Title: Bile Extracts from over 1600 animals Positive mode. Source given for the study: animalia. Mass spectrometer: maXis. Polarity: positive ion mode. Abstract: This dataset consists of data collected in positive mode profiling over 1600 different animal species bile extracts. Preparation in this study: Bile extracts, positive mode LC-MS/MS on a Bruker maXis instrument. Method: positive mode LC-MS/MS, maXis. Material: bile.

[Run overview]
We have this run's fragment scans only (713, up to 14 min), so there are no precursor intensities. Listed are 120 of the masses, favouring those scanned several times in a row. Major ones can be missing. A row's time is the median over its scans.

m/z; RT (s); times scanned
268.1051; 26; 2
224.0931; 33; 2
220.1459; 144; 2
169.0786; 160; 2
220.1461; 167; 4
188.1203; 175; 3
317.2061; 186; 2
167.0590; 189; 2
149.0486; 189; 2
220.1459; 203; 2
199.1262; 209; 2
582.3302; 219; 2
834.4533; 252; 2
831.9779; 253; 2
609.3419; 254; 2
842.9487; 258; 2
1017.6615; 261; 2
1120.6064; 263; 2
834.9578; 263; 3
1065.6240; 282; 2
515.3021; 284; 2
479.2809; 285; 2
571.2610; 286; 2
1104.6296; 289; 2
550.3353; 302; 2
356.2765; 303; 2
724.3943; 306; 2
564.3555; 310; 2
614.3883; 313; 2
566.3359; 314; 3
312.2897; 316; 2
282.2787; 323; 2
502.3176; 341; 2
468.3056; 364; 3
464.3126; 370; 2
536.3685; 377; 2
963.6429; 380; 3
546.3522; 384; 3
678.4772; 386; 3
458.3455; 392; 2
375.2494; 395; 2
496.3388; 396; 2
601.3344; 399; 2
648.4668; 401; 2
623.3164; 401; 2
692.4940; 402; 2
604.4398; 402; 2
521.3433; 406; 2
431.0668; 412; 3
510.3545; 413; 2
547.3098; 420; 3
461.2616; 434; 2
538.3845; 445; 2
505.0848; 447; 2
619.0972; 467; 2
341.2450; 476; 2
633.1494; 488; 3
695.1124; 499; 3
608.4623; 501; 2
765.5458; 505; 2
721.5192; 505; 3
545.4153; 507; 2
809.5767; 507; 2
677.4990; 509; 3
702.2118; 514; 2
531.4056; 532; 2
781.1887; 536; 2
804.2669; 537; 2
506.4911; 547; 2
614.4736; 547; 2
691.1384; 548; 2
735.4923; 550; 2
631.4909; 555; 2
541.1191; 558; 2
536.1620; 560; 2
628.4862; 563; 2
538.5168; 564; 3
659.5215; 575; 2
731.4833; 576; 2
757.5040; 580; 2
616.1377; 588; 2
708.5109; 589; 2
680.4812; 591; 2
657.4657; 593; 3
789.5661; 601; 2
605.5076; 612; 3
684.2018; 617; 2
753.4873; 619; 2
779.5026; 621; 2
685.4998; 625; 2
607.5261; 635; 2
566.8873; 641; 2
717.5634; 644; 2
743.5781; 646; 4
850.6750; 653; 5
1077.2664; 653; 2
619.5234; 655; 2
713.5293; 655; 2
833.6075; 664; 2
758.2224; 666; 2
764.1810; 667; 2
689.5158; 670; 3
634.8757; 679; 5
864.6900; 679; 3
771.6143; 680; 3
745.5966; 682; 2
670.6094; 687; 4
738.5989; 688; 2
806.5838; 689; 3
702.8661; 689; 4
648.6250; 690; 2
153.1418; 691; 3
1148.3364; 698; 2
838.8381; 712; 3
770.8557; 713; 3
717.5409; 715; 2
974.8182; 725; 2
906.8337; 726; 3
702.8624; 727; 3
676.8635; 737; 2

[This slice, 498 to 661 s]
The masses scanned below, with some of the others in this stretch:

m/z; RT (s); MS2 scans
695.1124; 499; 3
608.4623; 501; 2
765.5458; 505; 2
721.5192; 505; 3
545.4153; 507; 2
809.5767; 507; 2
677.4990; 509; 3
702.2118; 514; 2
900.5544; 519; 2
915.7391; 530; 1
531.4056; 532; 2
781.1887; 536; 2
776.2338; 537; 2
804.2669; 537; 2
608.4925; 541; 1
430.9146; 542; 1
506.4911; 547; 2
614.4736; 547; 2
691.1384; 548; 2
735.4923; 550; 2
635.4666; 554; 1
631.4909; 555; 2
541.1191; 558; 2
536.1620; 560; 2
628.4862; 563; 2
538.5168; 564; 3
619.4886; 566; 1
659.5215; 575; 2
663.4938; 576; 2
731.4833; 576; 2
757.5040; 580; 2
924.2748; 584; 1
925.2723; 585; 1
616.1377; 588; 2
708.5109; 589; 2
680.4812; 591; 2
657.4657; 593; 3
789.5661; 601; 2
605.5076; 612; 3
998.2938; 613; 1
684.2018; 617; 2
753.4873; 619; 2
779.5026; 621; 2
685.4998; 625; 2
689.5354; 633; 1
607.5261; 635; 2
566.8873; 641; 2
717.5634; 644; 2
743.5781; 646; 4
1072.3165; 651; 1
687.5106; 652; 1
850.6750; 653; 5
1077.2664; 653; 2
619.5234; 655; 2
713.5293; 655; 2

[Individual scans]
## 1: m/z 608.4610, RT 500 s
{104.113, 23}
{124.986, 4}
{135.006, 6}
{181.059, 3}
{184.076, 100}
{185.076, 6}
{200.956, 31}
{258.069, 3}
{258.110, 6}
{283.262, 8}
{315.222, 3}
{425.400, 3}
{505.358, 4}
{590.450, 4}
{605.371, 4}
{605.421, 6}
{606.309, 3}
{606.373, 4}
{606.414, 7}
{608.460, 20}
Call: Likely formula C32H66NO7P ([M+H]+, ion C32H67NO7P+). Class: Glycerophospholipids.
Peak assignments:
- 184.076: C12H10NO+
- 283.262: C18H35O2+
- 608.460: C32H67NO7P+ precursor

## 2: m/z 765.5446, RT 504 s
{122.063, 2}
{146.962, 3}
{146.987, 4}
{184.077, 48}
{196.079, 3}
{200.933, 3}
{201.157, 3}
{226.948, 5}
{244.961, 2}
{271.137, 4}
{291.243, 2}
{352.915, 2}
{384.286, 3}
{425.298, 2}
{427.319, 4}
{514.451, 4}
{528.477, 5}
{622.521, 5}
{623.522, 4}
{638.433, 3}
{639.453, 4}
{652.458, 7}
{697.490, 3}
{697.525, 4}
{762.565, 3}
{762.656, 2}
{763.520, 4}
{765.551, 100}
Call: Tentatively the lipid SM 38:6;O3 (C43H77N2O7P, [M+H]+). This scan alone may not settle the call.
Peak assignments:
- 184.077: C12H10NO+
- 201.157: C10H21N2O2+
- 528.477: C35H62NO2+
- 697.490: C38H70N2O7P+ (loss of C5H8)
- 697.525: C39H74N2O6P+ (loss of C4H4O)
- 765.551: C43H78N2O7P+ precursor

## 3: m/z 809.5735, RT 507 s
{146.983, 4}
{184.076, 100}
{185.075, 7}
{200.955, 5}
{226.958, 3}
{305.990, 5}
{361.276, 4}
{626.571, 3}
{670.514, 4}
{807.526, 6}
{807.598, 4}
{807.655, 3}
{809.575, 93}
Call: Tentative composition C45H82N2O8P+. This scan alone may not settle the call.
Peak assignments:
- 184.076: C12H10NO+
- 670.514: C38H73NO6P+ (loss of C7H9NO2)
- 809.575: C45H82N2O8P+ precursor

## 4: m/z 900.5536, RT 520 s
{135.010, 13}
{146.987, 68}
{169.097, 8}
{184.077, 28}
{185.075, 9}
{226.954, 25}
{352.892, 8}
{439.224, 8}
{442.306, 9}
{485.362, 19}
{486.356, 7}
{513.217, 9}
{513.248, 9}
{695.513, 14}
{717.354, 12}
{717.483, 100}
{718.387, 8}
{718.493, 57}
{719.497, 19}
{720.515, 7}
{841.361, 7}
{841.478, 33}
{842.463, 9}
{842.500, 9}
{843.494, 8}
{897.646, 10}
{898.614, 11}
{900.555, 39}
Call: Tentatively CCCCCC=CCC=CCCCCCCCC(=O)OC(COC(=O)CCCCCCCCCCCCCCC)COP(=O)(O)OCCNCC1(O)OCC(O)C(O)C1O or a related isomer (C45H84NO13P, [M+Na]+). This scan alone may not settle the call.
Peak assignments:
- 184.077: C12H10NO+
- 717.354: C33H59NaO13P+ (loss of C12H25N)
- 841.478: C42H75NaO13P+ (loss of C3H9N)
- 843.494: C42H77NaO13P+ (loss of C3H7N)
- 900.555: C45H84NNaO13P+ precursor

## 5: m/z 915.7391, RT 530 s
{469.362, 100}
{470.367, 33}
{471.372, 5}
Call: Tentative composition C58H100NaO6+.

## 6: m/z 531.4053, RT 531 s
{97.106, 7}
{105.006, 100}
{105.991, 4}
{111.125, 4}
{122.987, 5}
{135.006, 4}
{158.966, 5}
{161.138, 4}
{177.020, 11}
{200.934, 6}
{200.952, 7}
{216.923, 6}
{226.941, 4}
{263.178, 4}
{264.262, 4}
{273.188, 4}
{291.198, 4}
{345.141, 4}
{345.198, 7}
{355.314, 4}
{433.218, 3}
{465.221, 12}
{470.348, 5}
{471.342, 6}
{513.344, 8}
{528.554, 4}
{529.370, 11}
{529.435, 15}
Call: Tentative composition C30H59O5S+. This scan alone may not settle the call. Much of the strong signal is not assigned to this ion.

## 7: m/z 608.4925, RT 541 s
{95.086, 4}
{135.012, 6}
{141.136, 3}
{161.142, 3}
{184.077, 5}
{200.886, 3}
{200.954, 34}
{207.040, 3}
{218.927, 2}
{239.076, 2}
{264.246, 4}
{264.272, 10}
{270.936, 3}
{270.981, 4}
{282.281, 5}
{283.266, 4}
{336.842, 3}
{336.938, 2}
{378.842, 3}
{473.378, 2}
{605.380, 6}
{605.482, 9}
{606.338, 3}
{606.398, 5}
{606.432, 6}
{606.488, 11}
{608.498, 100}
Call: Tentative composition C38H67NNaO3+. Another ion of the same compound would help confirm this.

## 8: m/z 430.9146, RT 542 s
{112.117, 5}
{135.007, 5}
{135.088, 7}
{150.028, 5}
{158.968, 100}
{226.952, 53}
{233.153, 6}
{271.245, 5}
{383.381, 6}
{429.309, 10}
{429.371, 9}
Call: Likely salt cluster ion.

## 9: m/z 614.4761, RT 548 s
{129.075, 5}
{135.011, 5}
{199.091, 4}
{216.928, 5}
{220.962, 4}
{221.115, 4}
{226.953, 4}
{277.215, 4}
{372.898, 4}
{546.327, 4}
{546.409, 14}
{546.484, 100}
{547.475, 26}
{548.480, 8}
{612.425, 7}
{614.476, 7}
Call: Tentative composition C36H65NNaO5+. Another ion of the same compound would help confirm this.
Peak assignments:
- 199.091: C8H16NaO4+
- 546.409: C31H57NNaO5+ (loss of C5H8)
- 614.476: C36H65NNaO5+ precursor

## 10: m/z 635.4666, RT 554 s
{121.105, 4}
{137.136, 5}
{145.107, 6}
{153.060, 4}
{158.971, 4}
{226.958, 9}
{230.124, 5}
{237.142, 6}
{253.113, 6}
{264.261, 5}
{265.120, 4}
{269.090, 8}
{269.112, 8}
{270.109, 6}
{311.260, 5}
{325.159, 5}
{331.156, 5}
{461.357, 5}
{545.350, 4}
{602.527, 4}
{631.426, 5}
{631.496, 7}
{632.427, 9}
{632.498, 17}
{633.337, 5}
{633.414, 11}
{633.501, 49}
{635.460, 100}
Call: Tentative composition C34H68O8P+. This scan alone may not settle the call.

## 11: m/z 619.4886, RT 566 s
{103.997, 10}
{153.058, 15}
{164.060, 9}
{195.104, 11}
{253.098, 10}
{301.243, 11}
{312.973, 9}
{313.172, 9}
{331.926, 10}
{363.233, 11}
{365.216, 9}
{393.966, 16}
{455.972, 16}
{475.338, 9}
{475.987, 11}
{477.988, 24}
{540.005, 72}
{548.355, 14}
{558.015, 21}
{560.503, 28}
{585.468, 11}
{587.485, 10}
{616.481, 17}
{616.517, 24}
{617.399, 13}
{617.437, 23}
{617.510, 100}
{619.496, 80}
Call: Tentative composition C38H67O6+. This scan alone may not settle the call. Much of the strong signal is not assigned to this ion.

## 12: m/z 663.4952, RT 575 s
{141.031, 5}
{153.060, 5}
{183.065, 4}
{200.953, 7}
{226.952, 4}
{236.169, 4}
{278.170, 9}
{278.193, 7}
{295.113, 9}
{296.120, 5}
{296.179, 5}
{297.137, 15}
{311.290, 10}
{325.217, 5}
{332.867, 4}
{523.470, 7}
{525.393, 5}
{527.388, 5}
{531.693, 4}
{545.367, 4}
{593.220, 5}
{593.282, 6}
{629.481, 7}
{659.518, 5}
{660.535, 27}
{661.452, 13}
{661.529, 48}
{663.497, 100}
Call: Tentative composition C36H72O8P+. This scan alone may not settle the call.

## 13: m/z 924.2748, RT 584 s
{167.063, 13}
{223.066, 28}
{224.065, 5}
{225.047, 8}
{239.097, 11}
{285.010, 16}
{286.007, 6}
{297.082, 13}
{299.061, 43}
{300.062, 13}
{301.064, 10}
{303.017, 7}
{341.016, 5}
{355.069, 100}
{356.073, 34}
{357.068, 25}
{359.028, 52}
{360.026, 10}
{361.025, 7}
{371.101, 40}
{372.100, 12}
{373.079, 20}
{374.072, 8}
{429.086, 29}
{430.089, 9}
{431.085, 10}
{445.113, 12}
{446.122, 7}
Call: Likely siloxane background ion.

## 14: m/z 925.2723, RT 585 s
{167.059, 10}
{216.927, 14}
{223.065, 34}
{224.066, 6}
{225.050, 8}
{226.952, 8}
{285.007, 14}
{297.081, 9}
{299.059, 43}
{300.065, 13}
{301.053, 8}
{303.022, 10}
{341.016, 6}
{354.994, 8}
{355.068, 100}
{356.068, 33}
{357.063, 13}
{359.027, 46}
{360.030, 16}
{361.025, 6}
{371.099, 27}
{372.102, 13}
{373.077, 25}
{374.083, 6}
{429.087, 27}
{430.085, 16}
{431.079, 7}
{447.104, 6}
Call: Likely siloxane background ion.

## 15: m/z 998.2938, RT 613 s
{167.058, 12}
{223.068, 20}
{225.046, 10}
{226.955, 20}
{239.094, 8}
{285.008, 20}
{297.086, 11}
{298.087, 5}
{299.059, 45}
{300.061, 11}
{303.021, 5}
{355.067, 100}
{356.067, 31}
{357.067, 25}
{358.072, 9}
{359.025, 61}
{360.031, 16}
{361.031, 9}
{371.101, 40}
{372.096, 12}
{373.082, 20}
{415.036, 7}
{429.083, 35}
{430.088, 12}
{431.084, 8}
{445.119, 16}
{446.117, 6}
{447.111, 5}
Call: Likely siloxane background ion.

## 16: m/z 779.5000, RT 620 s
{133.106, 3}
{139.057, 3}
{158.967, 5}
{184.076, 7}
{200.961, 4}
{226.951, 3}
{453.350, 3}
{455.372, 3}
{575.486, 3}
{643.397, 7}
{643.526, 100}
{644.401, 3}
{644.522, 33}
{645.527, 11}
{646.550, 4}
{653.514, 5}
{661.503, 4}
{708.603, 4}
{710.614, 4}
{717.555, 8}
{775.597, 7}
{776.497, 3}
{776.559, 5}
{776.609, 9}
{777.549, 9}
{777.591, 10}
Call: Tentative composition C42H77KO8P+. Another ion of the same compound would help confirm this.

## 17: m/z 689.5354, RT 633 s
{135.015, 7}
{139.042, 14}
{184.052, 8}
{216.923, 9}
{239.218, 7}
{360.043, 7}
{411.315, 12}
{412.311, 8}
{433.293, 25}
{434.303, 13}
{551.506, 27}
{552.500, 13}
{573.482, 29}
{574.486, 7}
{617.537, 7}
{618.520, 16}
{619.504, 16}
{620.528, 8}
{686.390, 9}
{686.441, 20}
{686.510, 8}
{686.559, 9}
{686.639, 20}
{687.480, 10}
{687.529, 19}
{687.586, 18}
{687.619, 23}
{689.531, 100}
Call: Tentative composition C42H73O7+.

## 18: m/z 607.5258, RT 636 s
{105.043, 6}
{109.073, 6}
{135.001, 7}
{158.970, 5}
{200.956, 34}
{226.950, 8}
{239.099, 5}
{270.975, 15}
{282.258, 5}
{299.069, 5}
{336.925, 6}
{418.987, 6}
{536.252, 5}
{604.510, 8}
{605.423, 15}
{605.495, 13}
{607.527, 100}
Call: Tentative composition C38H71O5+. Another ion of the same compound would help confirm this.

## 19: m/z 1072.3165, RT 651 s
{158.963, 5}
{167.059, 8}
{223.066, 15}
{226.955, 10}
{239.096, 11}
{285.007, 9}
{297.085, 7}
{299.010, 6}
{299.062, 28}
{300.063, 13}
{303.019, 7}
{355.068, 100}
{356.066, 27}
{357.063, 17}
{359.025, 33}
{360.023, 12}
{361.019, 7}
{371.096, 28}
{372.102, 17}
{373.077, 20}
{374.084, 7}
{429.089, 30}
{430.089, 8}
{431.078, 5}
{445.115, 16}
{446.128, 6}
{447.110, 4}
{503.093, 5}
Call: Likely siloxane background ion.

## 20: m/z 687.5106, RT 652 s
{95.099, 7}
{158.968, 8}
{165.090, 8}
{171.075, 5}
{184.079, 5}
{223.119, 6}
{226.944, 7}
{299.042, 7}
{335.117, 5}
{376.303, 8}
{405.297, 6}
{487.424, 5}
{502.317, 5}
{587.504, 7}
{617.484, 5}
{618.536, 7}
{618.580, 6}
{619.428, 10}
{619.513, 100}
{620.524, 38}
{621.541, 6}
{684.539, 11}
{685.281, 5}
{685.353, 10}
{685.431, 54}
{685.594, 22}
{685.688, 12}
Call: Likely inorganic or metal-containing ion. This scan alone may not settle the call.

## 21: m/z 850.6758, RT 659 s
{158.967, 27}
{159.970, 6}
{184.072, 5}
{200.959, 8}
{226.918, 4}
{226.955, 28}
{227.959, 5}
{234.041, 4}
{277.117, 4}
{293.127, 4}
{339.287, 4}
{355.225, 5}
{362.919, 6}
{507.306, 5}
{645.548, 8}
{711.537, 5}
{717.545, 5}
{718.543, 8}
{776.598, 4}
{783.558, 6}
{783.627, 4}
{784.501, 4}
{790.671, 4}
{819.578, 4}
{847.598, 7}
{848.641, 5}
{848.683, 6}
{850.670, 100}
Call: Tentative composition C48H93NNaO9+. Another ion of the same compound would help confirm this.

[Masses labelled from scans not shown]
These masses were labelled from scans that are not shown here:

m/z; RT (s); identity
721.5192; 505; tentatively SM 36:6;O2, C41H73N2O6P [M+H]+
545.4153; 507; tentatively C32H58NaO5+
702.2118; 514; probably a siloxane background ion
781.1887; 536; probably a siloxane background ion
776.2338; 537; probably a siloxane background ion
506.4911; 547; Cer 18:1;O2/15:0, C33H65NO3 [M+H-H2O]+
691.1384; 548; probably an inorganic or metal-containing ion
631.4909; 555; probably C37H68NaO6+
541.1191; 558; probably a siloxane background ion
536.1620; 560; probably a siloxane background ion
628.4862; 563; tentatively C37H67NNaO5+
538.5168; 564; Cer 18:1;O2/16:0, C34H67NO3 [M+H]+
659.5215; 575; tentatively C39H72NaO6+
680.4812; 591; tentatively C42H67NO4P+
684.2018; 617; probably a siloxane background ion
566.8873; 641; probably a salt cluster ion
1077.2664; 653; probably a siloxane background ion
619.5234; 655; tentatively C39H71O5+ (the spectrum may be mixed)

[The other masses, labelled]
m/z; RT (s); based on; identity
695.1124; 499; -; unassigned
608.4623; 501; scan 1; probably C32H66NO7P [M+H]+
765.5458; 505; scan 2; tentatively SM 38:6;O3, C43H77N2O7P [M+H]+
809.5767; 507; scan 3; tentatively C45H82N2O8P+
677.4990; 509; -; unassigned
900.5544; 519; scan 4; tentatively CCCCCC=CCC=CCCCCCCCC(=O)OC(COC(=O)CCCCCCCCCCCCCCC)COP(=O)(O)OCCNCC1(O)OCC(O)C(O)C1O or an isomer, C45H84NO13P [M+Na]+
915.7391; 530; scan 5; tentatively C58H100NaO6+
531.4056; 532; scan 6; tentatively C30H59O5S+ (the spectrum may be mixed)
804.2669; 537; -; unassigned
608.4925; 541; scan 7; tentatively C38H67NNaO3+
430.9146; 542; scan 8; probably a salt cluster ion
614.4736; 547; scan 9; tentatively C36H65NNaO5+
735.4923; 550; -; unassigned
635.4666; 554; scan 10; tentatively C34H68O8P+
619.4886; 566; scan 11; tentatively C38H67O6+ (the spectrum may be mixed)
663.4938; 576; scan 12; tentatively C36H72O8P+
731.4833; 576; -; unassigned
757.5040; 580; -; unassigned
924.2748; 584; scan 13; probably a siloxane background ion
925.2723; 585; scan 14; probably a siloxane background ion
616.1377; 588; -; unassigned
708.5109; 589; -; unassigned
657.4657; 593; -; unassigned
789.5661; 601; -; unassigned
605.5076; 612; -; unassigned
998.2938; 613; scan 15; probably a siloxane background ion
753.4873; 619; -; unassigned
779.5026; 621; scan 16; tentatively C42H77KO8P+
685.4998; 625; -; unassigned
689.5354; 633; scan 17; tentatively C42H73O7+
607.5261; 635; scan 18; tentatively C38H71O5+
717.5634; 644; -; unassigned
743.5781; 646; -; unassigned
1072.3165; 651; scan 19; probably a siloxane background ion
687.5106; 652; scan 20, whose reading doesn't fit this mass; unassigned
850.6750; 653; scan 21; tentatively C48H93NNaO9+
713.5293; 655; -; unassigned